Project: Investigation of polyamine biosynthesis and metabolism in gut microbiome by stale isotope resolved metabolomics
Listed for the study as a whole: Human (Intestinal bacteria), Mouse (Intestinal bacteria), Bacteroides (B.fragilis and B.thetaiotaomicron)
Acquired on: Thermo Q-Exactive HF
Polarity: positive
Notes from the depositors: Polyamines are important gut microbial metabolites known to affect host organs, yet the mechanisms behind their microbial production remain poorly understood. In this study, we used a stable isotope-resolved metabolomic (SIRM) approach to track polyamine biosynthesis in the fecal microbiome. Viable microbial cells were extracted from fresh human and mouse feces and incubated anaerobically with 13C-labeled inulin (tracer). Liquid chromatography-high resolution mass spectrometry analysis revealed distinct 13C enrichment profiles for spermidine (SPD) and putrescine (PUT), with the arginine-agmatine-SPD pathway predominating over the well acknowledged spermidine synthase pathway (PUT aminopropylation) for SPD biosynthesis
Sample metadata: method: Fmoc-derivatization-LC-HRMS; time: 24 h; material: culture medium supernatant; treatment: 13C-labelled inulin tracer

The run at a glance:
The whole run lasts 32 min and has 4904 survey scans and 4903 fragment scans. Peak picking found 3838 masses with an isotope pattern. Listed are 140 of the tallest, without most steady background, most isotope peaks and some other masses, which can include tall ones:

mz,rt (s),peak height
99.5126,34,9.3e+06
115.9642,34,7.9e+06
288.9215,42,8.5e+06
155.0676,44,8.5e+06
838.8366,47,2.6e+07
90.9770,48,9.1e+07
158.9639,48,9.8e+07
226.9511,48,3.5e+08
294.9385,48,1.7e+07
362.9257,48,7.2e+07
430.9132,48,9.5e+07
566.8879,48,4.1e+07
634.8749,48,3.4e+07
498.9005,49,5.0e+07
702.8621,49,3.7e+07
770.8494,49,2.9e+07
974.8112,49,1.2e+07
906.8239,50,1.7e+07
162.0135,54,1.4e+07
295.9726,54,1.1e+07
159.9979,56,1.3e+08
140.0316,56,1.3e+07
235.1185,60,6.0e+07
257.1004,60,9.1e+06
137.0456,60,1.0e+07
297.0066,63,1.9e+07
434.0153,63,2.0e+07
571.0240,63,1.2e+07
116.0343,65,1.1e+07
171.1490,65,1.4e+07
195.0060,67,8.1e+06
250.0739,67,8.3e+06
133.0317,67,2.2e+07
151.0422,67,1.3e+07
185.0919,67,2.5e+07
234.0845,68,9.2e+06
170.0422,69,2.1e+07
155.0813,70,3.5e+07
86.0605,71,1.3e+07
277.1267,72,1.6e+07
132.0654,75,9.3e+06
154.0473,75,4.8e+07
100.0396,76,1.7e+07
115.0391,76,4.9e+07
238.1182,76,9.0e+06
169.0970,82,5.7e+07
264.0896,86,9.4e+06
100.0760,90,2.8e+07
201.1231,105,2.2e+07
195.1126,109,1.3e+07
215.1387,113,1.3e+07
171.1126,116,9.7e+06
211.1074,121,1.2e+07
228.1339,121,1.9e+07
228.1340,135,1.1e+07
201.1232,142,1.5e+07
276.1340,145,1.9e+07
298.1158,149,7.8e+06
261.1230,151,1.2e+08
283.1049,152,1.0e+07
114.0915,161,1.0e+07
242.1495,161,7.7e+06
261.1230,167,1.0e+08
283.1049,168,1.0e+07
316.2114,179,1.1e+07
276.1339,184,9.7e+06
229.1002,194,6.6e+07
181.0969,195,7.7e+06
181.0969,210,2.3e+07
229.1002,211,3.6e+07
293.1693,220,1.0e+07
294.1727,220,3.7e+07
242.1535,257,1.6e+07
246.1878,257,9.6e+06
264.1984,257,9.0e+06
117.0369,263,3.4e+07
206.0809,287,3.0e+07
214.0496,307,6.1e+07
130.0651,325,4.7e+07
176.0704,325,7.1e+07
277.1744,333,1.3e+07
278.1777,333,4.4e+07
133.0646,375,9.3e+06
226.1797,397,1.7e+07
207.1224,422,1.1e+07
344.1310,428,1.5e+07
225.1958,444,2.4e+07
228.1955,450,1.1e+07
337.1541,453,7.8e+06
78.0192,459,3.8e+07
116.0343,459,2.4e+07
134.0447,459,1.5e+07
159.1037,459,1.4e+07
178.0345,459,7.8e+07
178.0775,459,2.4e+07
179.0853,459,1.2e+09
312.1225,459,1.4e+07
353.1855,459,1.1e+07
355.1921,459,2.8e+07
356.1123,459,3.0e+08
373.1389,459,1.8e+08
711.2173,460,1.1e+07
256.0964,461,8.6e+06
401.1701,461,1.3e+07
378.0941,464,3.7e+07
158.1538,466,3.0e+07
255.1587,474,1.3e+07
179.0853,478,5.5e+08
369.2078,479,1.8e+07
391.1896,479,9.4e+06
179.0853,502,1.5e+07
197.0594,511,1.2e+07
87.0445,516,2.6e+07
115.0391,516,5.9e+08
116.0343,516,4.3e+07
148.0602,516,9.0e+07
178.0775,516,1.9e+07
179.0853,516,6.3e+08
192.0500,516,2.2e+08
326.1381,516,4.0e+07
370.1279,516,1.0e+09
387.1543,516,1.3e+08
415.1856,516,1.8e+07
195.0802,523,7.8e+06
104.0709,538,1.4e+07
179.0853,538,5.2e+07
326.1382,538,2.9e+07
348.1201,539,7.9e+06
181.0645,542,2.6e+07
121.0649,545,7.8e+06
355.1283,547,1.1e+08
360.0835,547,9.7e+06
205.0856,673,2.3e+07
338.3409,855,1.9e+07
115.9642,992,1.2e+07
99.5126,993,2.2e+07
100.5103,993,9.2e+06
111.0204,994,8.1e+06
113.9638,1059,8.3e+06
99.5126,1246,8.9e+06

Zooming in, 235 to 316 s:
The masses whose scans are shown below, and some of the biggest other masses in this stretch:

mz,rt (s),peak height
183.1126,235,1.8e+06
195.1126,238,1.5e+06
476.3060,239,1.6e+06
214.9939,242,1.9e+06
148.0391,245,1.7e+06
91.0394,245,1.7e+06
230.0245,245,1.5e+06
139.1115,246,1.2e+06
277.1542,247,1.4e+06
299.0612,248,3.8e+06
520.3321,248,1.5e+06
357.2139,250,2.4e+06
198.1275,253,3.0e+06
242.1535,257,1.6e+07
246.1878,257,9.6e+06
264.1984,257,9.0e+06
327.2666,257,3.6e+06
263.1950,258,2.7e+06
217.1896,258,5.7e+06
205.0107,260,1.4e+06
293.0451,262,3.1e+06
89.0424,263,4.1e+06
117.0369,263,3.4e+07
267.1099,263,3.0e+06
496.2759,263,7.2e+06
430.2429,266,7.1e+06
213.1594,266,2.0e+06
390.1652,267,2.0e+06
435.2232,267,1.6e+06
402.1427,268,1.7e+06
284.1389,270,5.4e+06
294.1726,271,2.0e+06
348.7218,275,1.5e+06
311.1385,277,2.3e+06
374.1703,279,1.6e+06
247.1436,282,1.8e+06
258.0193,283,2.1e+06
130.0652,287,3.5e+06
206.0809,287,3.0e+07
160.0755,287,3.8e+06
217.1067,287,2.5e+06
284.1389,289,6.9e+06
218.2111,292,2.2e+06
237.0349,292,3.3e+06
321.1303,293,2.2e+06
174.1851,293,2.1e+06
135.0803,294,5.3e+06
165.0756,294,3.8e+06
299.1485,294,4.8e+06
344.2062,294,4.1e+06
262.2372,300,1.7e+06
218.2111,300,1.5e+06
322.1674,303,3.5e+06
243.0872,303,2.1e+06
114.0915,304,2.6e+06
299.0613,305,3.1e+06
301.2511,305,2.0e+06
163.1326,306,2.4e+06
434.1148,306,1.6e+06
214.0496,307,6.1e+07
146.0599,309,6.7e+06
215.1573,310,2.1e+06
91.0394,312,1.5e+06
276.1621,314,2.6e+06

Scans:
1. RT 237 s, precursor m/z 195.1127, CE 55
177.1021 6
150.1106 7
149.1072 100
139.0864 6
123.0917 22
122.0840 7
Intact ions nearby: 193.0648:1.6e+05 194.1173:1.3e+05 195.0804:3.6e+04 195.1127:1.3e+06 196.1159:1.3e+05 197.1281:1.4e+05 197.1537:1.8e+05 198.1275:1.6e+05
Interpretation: C10H15N2O2+; most likely C10H14N2O2 as [M+H]+. No structure assigned. (p = 0.96). Class: Diazines.
Chance of each structure for C10H14N2O2 [M+H]+:
4-(5,6-dimethylpyrazin-2-yl)butanoic acid, Cc1ncc(CCCC(=O)O)nc1C (0.10)
Cc1cnc(C)c(CCCC(=O)O)n1 (in silico) (0.07)
Cc1cnc(CCCC(=O)O)c(C)n1 (in silico) (0.04)
not listed (0.79)
Annotated peaks:
m/z 177.1021 C10H13N2O+ (H2O lost)
m/z 149.1072 C9H13N2+ (CH2O2 lost)
m/z 139.0864 C7H11N2O+ (C3H4O lost)
m/z 123.0917 C7H11N2+ (C3H4O2 lost)

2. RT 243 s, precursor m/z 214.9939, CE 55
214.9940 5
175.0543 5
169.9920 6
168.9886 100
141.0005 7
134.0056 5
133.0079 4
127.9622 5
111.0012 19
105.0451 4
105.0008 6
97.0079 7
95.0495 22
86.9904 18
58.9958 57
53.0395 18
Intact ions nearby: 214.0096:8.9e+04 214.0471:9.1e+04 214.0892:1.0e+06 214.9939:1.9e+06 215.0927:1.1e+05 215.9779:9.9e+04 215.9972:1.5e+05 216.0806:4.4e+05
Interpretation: C7H7N2O2S2+; most likely C7H6N2O2S2 as [M+H]+. No structure assigned. (p = 0.99). Class: Carboxylic acids and derivatives.
Chance of each structure for C7H6N2O2S2 [M+H]+:
O=C(O)C1CSC(c2nccs2)=N1 (0.28)
O=C(O)C1CSC(c2cscn2)=N1 (0.19)
not listed (0.53)
Annotated peaks:
m/z 214.9940 precursor
m/z 168.9886 C6H5N2S2+ (CH2O2 lost)
m/z 141.0005 C6H5O2S+ (CH2N2S lost)
m/z 134.0056 C7H4NS+ (H3NO2S lost)
m/z 127.9622 C4H2NS2+ (C3H5NO2 lost)
m/z 111.0012 C4H3N2S+ (C3H4O2S lost)
m/z 105.0451 C6H5N2+ (CH2O2S2 lost)
m/z 105.0008 C3H5O2S+ (C4H2N2S lost)
m/z 95.0495 C6H7O+ (CN2OS2 lost)
m/z 86.9904 C3H3OS+ (C4H4N2OS lost)
m/z 58.9958 C2H3S+ (C5H4N2O2S lost)
m/z 53.0395 C4H5+ (C3H2N2O2S2 lost)

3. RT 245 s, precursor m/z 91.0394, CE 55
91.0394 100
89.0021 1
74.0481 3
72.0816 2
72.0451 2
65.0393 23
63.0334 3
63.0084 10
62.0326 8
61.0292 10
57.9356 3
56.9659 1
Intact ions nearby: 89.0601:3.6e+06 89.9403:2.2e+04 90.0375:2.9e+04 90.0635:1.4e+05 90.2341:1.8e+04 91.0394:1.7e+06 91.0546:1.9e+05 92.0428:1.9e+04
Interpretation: Losses from the precursor: C2H4 to 63.0084, CH2O to 61.0292.

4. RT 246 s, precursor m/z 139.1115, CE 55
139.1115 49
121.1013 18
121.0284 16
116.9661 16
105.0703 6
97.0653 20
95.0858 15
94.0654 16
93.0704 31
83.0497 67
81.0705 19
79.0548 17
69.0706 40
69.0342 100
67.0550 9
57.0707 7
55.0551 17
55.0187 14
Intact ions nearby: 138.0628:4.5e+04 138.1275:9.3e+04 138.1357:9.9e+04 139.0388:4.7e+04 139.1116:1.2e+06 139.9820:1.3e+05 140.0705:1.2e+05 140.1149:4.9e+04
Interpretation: C9H15O+; most likely C9H14O as [M+H]+. No structure assigned. (p = 0.95).
Chance of each structure for C9H14O [M+H]+:
3,6-dimethylhept-5-en-1-yn-3-ol, C#CC(C)(O)CC=C(C)C (0.05)
Isophorone, CC1=CC(=O)CC(C)(C)C1 (0.05)
not listed (0.90)
Annotated peaks:
m/z 139.1115 precursor
m/z 121.1013 C9H13+ (H2O lost)
m/z 105.0703 C8H9+
m/z 97.0653 C6H9O+ (C3H6 lost)
m/z 95.0858 C7H11+ (C2H4O lost)
m/z 93.0704 C7H9+ (C2H6O lost)
m/z 83.0497 C5H7O+ (C4H8 lost)
m/z 81.0705 C6H9+ (C3H6O lost)
m/z 79.0548 C6H7+ (C3H8O lost)
m/z 69.0706 C5H9+ (C4H6O lost)
m/z 69.0342 C4H5O+ (C5H10 lost)
m/z 67.0550 C5H7+ (C4H8O lost)
m/z 57.0707 C4H9+ (C5H6O lost)
m/z 55.0551 C4H7+ (C5H8O lost)
m/z 55.0187 C3H3O+ (C6H12 lost)

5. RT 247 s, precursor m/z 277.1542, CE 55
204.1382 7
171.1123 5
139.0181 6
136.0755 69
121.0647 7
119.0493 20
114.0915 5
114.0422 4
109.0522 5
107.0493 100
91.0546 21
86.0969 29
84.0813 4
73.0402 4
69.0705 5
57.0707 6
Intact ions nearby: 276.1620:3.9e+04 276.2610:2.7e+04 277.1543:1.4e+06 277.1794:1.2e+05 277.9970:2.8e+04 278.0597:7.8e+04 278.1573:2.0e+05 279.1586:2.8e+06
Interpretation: Cyclo(Tyr-Leu), C15H20N2O3, [M+H]+, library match (level 2). SMILES CC(C)CC1NC(=O)C(Cc2ccc(O)cc2)NC1=O Regioisomers cannot be ruled out by MS2. (Organic acids and derivatives / Carboxylic acids and derivatives).
Annotated peaks:
m/z 204.1382 C13H18NO+ (C2H3NO2 lost)
m/z 171.1123 C8H15N2O2+ (C7H6O lost)
m/z 136.0755 C8H10NO+ (C7H11NO2 lost)
m/z 121.0647 C8H9O+ (C7H12N2O2 lost)
m/z 119.0493 C8H7O+ (C7H14N2O2 lost)
m/z 114.0915 C6H12NO+ (C9H9NO2 lost)
m/z 107.0493 C7H7O+ (C8H14N2O2 lost)
m/z 91.0546 C7H7+ (C8H14N2O3 lost)
m/z 86.0969 C5H12N+ (C10H9NO3 lost)
m/z 84.0813 C5H10N+ (C10H11NO3 lost)
m/z 73.0402 C2H5N2O+
m/z 69.0705 C5H9+

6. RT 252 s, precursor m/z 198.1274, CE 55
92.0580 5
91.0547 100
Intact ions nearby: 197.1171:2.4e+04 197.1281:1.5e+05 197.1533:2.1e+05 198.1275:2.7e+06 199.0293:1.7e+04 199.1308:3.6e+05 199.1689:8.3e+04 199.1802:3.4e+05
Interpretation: The ion is C14H16N+. (p = 1.00). Class: Benzene and substituted derivatives.
Annotated peaks:
m/z 91.0547 C7H7+ (C7H9N lost)

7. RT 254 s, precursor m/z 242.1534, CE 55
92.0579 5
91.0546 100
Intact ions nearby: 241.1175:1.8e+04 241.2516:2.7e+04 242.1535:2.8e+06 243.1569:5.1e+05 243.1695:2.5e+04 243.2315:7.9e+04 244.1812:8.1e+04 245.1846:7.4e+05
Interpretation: The ion is C16H20NO+. (p = 1.00). Class: Benzene and substituted derivatives.
Annotated peaks:
m/z 91.0546 C7H7+ (C9H13NO lost)

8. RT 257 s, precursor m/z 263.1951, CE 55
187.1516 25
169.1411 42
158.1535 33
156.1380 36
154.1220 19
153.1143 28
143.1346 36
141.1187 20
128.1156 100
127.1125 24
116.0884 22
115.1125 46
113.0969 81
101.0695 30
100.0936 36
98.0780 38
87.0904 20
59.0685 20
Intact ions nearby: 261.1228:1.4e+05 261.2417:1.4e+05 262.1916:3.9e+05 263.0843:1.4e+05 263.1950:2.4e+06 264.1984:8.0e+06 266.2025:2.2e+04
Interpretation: No annotation.

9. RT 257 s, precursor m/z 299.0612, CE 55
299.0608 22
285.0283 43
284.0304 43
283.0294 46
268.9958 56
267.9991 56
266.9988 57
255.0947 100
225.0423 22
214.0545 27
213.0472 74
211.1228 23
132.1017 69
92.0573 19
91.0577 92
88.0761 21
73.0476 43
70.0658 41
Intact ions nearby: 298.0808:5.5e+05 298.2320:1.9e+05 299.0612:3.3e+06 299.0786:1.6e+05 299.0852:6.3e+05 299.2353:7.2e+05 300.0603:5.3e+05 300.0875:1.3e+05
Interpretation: Low-mass fragments fit 88.0761 C4H10NO+.

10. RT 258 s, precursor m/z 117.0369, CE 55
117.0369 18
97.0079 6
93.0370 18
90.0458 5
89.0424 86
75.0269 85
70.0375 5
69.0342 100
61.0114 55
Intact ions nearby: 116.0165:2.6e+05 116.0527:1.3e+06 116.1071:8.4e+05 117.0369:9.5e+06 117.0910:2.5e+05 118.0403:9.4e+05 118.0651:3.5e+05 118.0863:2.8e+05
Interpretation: The ion is C5H9OS+. (p = 1.00).
Chance of each structure for C5H8OS [M+H]+:
3-methylsulfanylbut-2-enal, CSC(C)=CC=O (0.23)
CSC=C(C)C=O (in silico) (0.12)
2-methylsulfanylbut-2-enal, CC=C(C=O)SC (0.09)
S-methyl 2-methylprop-2-enethioate, C=C(C)C(=O)SC (0.04)
not listed (0.52)
Annotated peaks:
m/z 117.0369 precursor
m/z 89.0424 C4H9S+ (CO lost)
m/z 75.0269 C3H7S+ (C2H2O lost)
m/z 69.0342 C4H5O+ (CH4S lost)
m/z 61.0114 C2H5S+ (C3H4O lost)

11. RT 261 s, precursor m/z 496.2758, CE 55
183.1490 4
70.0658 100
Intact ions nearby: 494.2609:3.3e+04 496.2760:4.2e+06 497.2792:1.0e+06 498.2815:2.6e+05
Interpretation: Ion formula probably C23H38N5O7+. (p = 0.80).
Annotated peaks:
m/z 183.1490 C10H19N2O+
m/z 70.0658 C4H8N+

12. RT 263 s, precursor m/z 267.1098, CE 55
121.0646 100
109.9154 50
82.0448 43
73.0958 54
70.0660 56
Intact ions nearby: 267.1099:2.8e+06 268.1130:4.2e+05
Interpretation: Tentatively cyclo(L-Phe-D-Pro), O=C1NC(Cc2ccccc2)C(=O)N2CCCC12 or a related isomer (C14H16N2O2, [M+Na]+). Another ion of the same compound would help confirm this. (p = 0.52).
Annotated peaks:
m/z 121.0646 C8H9O+ (C6H7N2NaO lost)
m/z 70.0660 C4H8N+ (C10H8NNaO2 lost)

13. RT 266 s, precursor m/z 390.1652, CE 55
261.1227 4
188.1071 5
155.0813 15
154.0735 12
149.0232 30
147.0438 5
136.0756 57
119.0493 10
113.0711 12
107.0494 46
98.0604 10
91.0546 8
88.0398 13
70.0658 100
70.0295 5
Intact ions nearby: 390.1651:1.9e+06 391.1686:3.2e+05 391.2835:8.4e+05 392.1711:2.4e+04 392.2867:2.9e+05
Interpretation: C19H24N3O6+; most likely C19H23N3O6 as [M+H]+. No structure assigned. (p = 0.93).
Annotated peaks:
m/z 261.1227 C14H17N2O3+ (C5H7NO3 lost)
m/z 188.1071 C12H14NO+
m/z 155.0813 C7H11N2O2+
m/z 154.0735 C7H10N2O2+•
m/z 149.0232 C8H5O3+
m/z 147.0438 C9H7O2+
m/z 136.0756 C8H10NO+
m/z 119.0493 C8H7O+
m/z 113.0711 C5H9N2O+
m/z 107.0494 C7H7O+
m/z 98.0604 C5H8NO+
m/z 91.0546 C7H7+
m/z 88.0398 C3H6NO2+
m/z 70.0658 C4H8N+
m/z 70.0295 C3H4NO+

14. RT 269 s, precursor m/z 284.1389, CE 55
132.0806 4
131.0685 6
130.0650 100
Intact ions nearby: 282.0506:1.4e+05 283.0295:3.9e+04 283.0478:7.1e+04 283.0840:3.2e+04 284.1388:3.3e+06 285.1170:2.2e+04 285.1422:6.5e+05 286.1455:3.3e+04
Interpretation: cyclo(L-Trp-L-Pro), C16H17N3O2, [M+H]+, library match (level 2). SMILES O=C1NC(Cc2c[nH]c3ccccc23)C(=O)N2CCCC12. Class: Carboxylic acids and derivatives.
Annotated peaks:
m/z 132.0806 C9H10N+ from *Cc1c[nH]c2ccccc12
m/z 130.0650 C9H8N+ indolylmethyl (quinolinium)

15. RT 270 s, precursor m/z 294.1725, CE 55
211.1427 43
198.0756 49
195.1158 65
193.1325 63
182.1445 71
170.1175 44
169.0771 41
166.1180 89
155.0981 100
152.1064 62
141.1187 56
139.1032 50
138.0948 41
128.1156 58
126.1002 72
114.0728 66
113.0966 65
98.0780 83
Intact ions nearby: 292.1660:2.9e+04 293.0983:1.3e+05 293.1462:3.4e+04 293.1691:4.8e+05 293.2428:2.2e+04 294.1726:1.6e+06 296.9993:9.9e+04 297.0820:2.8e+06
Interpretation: Low-mass fragments fit 113.0966 C7H13O+.

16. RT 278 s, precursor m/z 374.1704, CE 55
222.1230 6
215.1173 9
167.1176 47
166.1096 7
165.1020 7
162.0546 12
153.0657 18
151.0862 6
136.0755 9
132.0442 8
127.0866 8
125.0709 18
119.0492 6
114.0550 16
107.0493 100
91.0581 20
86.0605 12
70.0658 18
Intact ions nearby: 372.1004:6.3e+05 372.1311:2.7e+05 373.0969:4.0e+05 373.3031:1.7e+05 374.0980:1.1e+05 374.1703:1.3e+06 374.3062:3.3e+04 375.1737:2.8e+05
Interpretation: Formula candidates: C19H24N3O5+, score 0.76. Top candidate: [M+H]+ of C19H23N3O5. Assuming C19H24N3O5+: assigned ions: 222.1230 C11H16N3O2+, 215.1173 C13H15N2O+, 167.1176 C9H15N2O+, 165.1020 C9H13N2O+, 162.0546 C9H8NO2+, 153.0657 C7H9N2O2+, 151.0862 C8H11N2O+, 136.0755 C8H10NO+, 132.0442 C8H6NO+, 127.0866 C6H11N2O+, 125.0709 C6H9N2O+, 119.0492 C8H7O+, 114.0550 C5H8NO2+, 107.0493 C7H7O+, 86.0605 C4H8NO+, 70.0658 C4H8N+.

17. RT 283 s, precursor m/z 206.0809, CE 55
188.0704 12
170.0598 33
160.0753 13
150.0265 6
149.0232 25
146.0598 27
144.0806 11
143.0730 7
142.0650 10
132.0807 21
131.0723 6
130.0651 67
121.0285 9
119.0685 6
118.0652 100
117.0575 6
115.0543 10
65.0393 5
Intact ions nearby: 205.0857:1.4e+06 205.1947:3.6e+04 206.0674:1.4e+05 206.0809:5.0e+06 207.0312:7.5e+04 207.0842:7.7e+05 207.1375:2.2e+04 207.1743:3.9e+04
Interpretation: Neutral formula C11H11NO3 ([M+H]+); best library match Indolelactic acid, SMILES O=C(O)C(O)Cc1c[nH]c2ccccc12.
Annotated peaks:
m/z 188.0704 C11H10NO2+ (H2O lost)
m/z 170.0598 C11H8NO+ (2 H2O lost)
m/z 160.0753 C10H10NO+ (CH2O2 lost)
m/z 146.0598 C9H8NO+ (C2H4O2 lost)
m/z 144.0806 C10H10N+ (CH2O3 lost)
m/z 142.0650 C10H8N+ (CH2O2 + H2O lost)
m/z 132.0807 C9H10N+ from *Cc1c[nH]c2ccccc12
m/z 130.0651 C9H8N+ indolylmethyl (quinolinium)
m/z 118.0652 C8H8N+ from *c1c[nH]c2ccccc12
m/z 115.0543 C9H7+ (C2H5NO3 lost)

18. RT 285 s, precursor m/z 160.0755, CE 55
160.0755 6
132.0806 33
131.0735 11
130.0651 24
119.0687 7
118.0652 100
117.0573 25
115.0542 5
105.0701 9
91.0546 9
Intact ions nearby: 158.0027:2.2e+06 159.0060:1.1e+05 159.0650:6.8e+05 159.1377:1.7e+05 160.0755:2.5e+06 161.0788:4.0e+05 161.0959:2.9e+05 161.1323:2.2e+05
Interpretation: Comes out with scan 17, which has this ion among its fragments, so it may be a piece broken off in the ion source. Without that clue: Likely Indole-3-acetaldehyde, O=CCc1c[nH]c2ccccc12 or a close isomer (C10H9NO, [M+H]+). (p = 0.72). Class: Indoles and derivatives.
Chance of each structure for C10H9NO [M+H]+:
Indole-3-acetaldehyde, O=CCc1c[nH]c2ccccc12 (0.38)
not listed (0.62)
Annotated peaks:
m/z 160.0755 precursor
m/z 132.0806 C9H10N+ (CO lost)
m/z 131.0735 C9H9N+•
m/z 130.0651 C9H8N+ (CH2O lost)
m/z 118.0652 C8H8N+ (C2H2O lost)
m/z 117.0573 C8H7N+•
m/z 115.0542 C9H7+ (CH3NO lost)
m/z 105.0701 C8H9+ (C2HNO lost)
m/z 91.0546 C7H7+ (C3H3NO lost)

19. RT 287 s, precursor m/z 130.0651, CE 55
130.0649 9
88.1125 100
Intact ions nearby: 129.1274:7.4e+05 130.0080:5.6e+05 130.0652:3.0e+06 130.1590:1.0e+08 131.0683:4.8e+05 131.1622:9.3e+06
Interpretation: Appears at about the same time as scan 17, whose fragments include this mass, so it may be a piece formed before the scan. From this scan alone: The ion is C9H8N+. Possibly formed in the source. Much of the strong signal is not assigned to this ion. The spectrum may be mixed.

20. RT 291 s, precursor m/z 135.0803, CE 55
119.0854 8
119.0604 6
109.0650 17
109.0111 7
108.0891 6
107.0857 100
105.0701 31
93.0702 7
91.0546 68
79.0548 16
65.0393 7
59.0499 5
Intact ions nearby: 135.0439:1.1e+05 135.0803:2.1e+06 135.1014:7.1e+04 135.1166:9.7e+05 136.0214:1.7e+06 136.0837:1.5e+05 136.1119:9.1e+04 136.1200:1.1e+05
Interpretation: The ion is C9H11O+. (p = 1.00). Class: Benzene and substituted derivatives.
Annotated peaks:
m/z 109.0650 C7H9O+ (C2H2 lost)
m/z 107.0857 C8H11+ (CO lost)
m/z 105.0701 C8H9+ (CH2O lost)
m/z 93.0702 C7H9+ (C2H2O lost)
m/z 91.0546 C7H7+ (C2H4O lost)
m/z 79.0548 C6H7+ (C3H4O lost)
m/z 65.0393 C5H5+ (C4H6O lost)
m/z 59.0499 C3H7O+ (C6H4 lost)

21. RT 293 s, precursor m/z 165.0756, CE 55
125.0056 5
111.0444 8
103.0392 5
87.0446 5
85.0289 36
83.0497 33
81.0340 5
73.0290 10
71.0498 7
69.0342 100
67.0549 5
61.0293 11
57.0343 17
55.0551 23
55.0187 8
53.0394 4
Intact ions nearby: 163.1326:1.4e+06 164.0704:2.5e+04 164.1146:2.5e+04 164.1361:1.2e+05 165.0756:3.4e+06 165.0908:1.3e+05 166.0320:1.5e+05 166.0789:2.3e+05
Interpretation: C6H13O5+; most likely C6H12O5 as [M+H]+. No structure assigned. (p = 0.97). Class: Organooxygen compounds.
Annotated peaks:
m/z 111.0444 C6H7O2+ (3 H2O lost)
m/z 103.0392 C4H7O3+ (C2H6O2 lost)
m/z 87.0446 C4H7O2+ (C2H6O3 lost)
m/z 85.0289 C4H5O2+
m/z 83.0497 C5H7O+
m/z 81.0340 C5H5O+
m/z 73.0290 C3H5O2+ (C3H8O3 lost)
m/z 71.0498 C4H7O+ (C2H6O4 lost)
m/z 69.0342 C4H5O+
m/z 67.0549 C5H7+
m/z 61.0293 C2H5O2+ (C4H8O3 lost)
m/z 57.0343 C3H5O+ (C3H8O4 lost)
m/z 55.0551 C4H7+ (C2H6O5 lost)
m/z 55.0187 C3H3O+
m/z 53.0394 C4H5+

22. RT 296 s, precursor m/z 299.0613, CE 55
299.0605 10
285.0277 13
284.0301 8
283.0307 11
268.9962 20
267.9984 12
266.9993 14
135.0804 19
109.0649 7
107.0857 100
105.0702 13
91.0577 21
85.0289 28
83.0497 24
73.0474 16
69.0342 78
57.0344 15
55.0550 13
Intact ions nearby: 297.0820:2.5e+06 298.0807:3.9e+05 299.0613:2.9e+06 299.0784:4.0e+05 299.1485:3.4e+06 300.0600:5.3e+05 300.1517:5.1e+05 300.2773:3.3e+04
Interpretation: Low-mass fragments fit 85.0289 C4H5O2+, 83.0497 C5H7O+. The spectrum may be mixed.

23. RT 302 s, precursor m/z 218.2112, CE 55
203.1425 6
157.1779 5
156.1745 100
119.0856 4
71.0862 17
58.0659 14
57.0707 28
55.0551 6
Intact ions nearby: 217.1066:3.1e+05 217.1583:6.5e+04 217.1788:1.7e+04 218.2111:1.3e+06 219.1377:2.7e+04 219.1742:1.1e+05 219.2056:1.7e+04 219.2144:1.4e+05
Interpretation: C12H28NO2+; most likely C12H27NO2 as [M+H]+. No structure assigned. (p = 0.98).
Annotated peaks:
m/z 156.1745 C10H22N+ (C2H6O2 lost)
m/z 71.0862 C5H11+ (C7H17NO2 lost)
m/z 58.0659 C3H8N+ (C9H20O2 lost)
m/z 57.0707 C4H9+ (C8H19NO2 lost)
m/z 55.0551 C4H7+

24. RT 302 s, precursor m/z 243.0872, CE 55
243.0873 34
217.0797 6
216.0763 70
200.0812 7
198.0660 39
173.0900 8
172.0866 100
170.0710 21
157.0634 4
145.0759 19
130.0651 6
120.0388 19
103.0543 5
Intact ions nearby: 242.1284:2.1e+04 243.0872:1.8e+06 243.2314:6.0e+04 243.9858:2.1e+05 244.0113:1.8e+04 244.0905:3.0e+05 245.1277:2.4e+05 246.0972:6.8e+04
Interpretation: C12H10N4O2, seen as [M+H]+; assigned to lumichrome, Cc1cc2nc3[nH]c(=O)[nH]c(=O)c3nc2cc1C. (p = 0.92). Class: Pteridines and derivatives.
Chance of each structure for C12H10N4O2 [M+H]+:
lumichrome, Cc1cc2nc3[nH]c(=O)[nH]c(=O)c3nc2cc1C (0.92)
not listed (0.08)
Annotated peaks:
m/z 243.0873 precursor
m/z 216.0763 C11H10N3O2+ (HCN lost)
m/z 200.0812 C11H10N3O+ (HNCO lost)
m/z 198.0660 C11H8N3O+ (CH3NO lost)
m/z 172.0866 C10H10N3+ (C2HNO2 lost)
m/z 170.0710 C10H8N3+ (C2H3NO2 lost)
m/z 145.0759 C9H9N2+ (C3H2N2O2 lost)
m/z 130.0651 C9H8N+ (C3H3N3O2 lost)
m/z 103.0543 C8H7+ (C4H4N4O2 lost)

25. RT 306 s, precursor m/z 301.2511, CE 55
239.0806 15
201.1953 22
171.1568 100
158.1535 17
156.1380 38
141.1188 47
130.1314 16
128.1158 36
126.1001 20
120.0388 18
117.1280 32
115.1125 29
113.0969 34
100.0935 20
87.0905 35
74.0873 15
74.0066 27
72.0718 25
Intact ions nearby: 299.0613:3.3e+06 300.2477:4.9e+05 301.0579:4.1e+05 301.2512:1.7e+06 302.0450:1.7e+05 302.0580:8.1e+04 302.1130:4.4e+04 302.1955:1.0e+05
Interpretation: Low-mass fragments fit 117.1280 C7H17O+.

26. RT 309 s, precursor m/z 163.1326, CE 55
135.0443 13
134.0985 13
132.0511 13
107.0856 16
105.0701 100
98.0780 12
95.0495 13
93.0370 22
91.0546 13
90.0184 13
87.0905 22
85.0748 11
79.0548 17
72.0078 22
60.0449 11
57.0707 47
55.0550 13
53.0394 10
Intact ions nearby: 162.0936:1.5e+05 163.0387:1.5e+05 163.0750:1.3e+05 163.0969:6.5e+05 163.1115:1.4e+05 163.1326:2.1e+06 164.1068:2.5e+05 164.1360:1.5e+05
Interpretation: Ion formula probably C8H19O3+. Much of the strong signal is not assigned to this ion.

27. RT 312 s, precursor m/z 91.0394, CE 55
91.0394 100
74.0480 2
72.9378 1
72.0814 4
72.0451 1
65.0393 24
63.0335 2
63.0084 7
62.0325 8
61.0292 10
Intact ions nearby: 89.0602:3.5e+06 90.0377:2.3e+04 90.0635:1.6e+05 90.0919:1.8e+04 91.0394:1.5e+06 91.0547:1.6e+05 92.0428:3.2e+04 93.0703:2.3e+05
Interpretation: Losses from the precursor: C2H4 to 63.0084, CH2O to 61.0292.

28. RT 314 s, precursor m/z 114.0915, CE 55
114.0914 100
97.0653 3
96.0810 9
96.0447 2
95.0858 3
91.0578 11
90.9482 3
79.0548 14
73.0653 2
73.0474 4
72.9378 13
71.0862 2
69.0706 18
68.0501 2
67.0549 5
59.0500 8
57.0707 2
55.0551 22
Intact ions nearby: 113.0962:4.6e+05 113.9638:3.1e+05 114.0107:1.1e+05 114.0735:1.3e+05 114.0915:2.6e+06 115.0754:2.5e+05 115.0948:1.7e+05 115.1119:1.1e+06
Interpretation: C6H12NO+; most likely C6H11NO as [M+H]+. No structure assigned. (p = 0.84).
Chance of each structure for C6H11NO [M+H]+:
Caprolactam, OC1=NCCCCC1 (0.42)
not listed (0.58)
Annotated peaks:
m/z 114.0914 precursor
m/z 97.0653 C6H9O+ (NH3 lost)
m/z 96.0810 C6H10N+ (H2O lost)
m/z 79.0548 C6H7+ (H2O + NH3 lost)
m/z 73.0653 C4H9O+ (C2H3N lost)
m/z 71.0862 C5H11+ (HNCO lost)
m/z 69.0706 C5H9+ (CH3NO lost)
m/z 68.0501 C4H6N+ (C2H6O lost)
m/z 67.0549 C5H7+ (CH5NO lost)
m/z 59.0500 C3H7O+ (C3H5N lost)
m/z 57.0707 C4H9+ (C2H3NO lost)
m/z 55.0551 C4H7+ (C2H5NO lost)

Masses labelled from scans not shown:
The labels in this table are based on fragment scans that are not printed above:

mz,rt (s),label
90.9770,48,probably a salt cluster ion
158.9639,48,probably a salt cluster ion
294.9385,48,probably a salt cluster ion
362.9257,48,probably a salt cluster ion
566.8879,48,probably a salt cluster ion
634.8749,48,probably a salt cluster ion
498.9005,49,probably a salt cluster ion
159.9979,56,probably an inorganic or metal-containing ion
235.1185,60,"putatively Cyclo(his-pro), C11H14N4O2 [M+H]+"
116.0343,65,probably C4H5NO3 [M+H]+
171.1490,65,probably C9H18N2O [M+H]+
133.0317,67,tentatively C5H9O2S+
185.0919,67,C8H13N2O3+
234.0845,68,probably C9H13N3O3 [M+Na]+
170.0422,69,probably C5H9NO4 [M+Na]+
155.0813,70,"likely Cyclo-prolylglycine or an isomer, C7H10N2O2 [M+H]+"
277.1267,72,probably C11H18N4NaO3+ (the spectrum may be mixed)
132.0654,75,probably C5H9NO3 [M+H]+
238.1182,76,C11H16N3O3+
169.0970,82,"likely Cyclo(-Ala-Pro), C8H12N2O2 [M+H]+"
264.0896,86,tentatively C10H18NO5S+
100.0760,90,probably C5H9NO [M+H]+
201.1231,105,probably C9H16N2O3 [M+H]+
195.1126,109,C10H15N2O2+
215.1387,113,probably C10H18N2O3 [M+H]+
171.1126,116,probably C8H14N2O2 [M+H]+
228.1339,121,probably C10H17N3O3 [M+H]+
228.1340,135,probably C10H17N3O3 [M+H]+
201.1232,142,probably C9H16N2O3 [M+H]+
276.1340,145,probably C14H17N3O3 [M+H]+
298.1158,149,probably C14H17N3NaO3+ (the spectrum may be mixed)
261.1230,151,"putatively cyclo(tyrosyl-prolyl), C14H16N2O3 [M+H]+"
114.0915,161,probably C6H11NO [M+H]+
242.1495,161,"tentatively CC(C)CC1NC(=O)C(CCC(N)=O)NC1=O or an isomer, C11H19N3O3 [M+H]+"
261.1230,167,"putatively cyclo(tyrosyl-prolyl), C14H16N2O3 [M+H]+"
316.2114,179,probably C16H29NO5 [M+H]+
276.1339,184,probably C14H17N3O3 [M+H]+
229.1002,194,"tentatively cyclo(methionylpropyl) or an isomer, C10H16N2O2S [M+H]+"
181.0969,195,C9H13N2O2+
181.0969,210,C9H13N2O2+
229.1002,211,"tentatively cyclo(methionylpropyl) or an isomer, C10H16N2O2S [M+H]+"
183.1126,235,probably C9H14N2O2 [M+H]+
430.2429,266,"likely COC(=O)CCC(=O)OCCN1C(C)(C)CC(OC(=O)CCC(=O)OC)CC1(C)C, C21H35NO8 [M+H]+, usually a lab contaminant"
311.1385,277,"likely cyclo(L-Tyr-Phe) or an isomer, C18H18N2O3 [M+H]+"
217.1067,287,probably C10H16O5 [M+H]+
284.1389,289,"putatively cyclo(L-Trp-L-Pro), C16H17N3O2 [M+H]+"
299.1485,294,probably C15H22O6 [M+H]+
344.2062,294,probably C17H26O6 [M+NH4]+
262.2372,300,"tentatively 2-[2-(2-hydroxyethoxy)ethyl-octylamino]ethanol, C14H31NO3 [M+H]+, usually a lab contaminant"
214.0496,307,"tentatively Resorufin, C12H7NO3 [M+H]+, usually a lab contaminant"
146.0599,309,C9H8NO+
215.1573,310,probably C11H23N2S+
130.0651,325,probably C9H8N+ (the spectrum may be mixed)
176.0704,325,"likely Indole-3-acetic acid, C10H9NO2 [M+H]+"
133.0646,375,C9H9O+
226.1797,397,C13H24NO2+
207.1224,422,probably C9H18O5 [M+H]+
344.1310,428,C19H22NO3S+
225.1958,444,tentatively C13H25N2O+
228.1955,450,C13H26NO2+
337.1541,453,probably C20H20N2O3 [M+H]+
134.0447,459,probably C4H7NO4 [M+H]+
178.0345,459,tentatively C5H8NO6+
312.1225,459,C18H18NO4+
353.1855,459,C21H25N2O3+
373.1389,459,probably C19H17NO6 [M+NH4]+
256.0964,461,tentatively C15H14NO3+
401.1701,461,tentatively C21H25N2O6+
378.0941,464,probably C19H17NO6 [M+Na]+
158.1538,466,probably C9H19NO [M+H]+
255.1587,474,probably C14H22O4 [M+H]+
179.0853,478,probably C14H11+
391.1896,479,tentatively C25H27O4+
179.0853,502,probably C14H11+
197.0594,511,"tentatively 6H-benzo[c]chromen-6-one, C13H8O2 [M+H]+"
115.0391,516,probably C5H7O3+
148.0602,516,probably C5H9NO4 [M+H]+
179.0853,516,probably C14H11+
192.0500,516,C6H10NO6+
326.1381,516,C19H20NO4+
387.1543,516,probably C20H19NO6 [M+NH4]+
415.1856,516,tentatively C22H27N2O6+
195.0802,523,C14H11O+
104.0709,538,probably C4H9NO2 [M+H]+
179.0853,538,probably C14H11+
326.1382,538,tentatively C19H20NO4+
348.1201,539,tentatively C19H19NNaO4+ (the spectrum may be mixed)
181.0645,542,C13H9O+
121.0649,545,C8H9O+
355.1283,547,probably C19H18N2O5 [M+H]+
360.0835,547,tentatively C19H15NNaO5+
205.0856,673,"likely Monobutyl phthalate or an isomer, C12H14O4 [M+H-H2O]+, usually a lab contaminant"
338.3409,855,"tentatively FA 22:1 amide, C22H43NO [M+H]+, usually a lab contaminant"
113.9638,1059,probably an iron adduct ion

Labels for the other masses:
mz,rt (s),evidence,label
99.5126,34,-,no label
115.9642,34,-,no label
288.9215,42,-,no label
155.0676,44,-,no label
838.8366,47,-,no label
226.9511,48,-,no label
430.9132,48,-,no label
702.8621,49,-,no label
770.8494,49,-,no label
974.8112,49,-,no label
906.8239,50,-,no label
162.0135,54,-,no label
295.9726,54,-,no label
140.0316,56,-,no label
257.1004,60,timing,probably [M+Na]+ of the molecule that gives 235.1185 (putatively Cyclo(his-pro))
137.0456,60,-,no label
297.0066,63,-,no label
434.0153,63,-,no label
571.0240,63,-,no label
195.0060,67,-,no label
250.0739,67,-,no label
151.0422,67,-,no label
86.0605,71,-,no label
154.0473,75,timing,probably [M+Na]+ of the molecule that gives 132.0654 (C5H9NO3)
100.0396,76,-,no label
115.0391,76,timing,probably [M+H-NH3]+ of the molecule that gives 132.0654 (C5H9NO3)
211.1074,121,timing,probably [M+H-NH3]+ of the molecule that gives 228.1339 (C10H17N3O3)
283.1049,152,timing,probably [M+Na]+ of the molecule that gives 261.1230 (putatively cyclo(tyrosyl-prolyl))
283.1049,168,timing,probably [M+Na]+ of the molecule that gives 261.1230 (putatively cyclo(tyrosyl-prolyl))
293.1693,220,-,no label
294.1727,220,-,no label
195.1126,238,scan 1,probably C10H14N2O2 [M+H]+
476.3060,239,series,"likely a PEG-type polymer or detergent, one of a series 44.026 Da apart in neutral mass"
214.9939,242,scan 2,probably C7H6N2O2S2 [M+H]+
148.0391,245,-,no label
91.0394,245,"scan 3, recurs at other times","no label (perhaps background, or a peak's tail)"
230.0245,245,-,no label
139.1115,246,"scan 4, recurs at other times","probably C9H14O [M+H]+ (perhaps background, or a peak's tail)"
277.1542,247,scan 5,"putatively Cyclo(Tyr-Leu) or an isomer, C15H20N2O3 [M+H]+"
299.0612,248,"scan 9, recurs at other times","no label (perhaps background, or a peak's tail)"
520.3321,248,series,"likely a PEG-type polymer or detergent, one of a series 44.026 Da apart in neutral mass"
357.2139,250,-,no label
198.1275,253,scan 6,C14H16N+
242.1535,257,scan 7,C16H20NO+
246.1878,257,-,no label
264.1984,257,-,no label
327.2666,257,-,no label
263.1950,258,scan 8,no label
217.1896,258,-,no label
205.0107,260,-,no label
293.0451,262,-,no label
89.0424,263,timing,probably an in-source fragment of the molecule that gives 117.0369 (C5H9OS+)
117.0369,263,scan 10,C5H9OS+
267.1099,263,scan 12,"tentatively cyclo(L-Phe-D-Pro) or an isomer, C14H16N2O2 [M+Na]+"
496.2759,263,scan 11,tentatively C23H38N5O7+
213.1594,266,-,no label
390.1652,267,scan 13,probably C19H23N3O6 [M+H]+
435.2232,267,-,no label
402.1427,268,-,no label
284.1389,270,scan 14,"putatively cyclo(L-Trp-L-Pro), C16H17N3O2 [M+H]+"
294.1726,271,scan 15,no label
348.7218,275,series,"likely a PEG-type polymer or detergent, one of a series 44.026 Da apart in neutral mass"
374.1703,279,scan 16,no label
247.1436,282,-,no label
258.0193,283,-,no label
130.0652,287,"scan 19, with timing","C9H8N+, probably an in-source fragment of the molecule that gives 206.0809 (putatively Indolelactic acid)"
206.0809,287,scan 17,"putatively Indolelactic acid, C11H11NO3 [M+H]+"
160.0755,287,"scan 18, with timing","likely Indole-3-acetaldehyde or an isomer, C10H9NO [M+H]+, though it may just be an in-source fragment of the molecule that gives 206.0809 (putatively Indolelactic acid)"
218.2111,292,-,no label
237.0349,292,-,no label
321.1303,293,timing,probably [M+Na]+ of the molecule that gives 299.1485 (C15H22O6)
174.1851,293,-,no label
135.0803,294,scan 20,C9H11O+
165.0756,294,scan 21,probably C6H12O5 [M+H]+
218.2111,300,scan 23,probably C12H27NO2 [M+H]+
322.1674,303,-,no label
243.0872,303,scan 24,"lumichrome, C12H10N4O2 [M+H]+"
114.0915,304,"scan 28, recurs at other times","probably C6H11NO [M+H]+ (perhaps background, or a peak's tail)"
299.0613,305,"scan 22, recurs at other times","no label (perhaps background, or a peak's tail)"
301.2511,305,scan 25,no label
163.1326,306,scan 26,tentatively C8H19O3+ (the spectrum may be mixed)
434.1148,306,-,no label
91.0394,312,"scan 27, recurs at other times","no label (perhaps background, or a peak's tail)"
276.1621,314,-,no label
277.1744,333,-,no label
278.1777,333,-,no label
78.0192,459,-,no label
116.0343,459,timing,probably [M+H-H2O]+ of the molecule that gives 134.0447 (C4H7NO4)
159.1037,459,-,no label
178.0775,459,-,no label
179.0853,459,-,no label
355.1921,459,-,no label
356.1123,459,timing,probably [M+H]+ of the molecule that gives 373.1389 (C19H17NO6)
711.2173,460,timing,probably [2M+H]+ of the molecule that gives 373.1389 (C19H17NO6)
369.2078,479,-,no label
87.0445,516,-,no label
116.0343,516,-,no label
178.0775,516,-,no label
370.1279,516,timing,probably [M+H]+ of the molecule that gives 387.1543 (C20H19NO6)
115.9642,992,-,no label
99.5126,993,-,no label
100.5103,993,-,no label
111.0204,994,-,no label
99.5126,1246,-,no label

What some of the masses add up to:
- At 60 s, 2 masses probably come from one molecule, putatively Cyclo(his-pro) (C11H14N4O2): 235.1185 [M+H]+ and 257.1004 [M+Na]+.
- At 75 s, 3 masses probably come from one molecule, C5H9NO3: 132.0654 [M+H]+, 154.0473 [M+Na]+ and 115.0391 [M+H-NH3]+.
- At 121 s, 2 masses probably come from one molecule, C10H17N3O3: 228.1339 [M+H]+ and 211.1074 [M+H-NH3]+.
- At 151 s, 2 masses probably come from one molecule, putatively cyclo(tyrosyl-prolyl) (C14H16N2O3): 261.1230 [M+H]+ and 283.1049 [M+Na]+.
- At 167 s, 2 masses probably come from one molecule, putatively cyclo(tyrosyl-prolyl) (C14H16N2O3): 261.1230 [M+H]+ and 283.1049 [M+Na]+.
- At 287 s, 2 masses probably come from one molecule, putatively Indolelactic acid (C11H11NO3): 206.0809 [M+H]+ and 130.0652 fragment.
- At 294 s, 2 masses probably come from one molecule, C15H22O6: 299.1485 [M+H]+ and 321.1303 [M+Na]+.
- At 459 s, 3 masses probably come from one molecule, C19H17NO6: 373.1389 [M+NH4]+, 356.1123 [M+H]+ and 711.2173 [2M+H]+.
- At 459 s, 2 masses probably come from one molecule, C4H7NO4: 134.0447 [M+H]+ and 116.0343 [M+H-H2O]+.
- At 516 s, 2 masses probably come from one molecule, C20H19NO6: 387.1543 [M+NH4]+ and 370.1279 [M+H]+.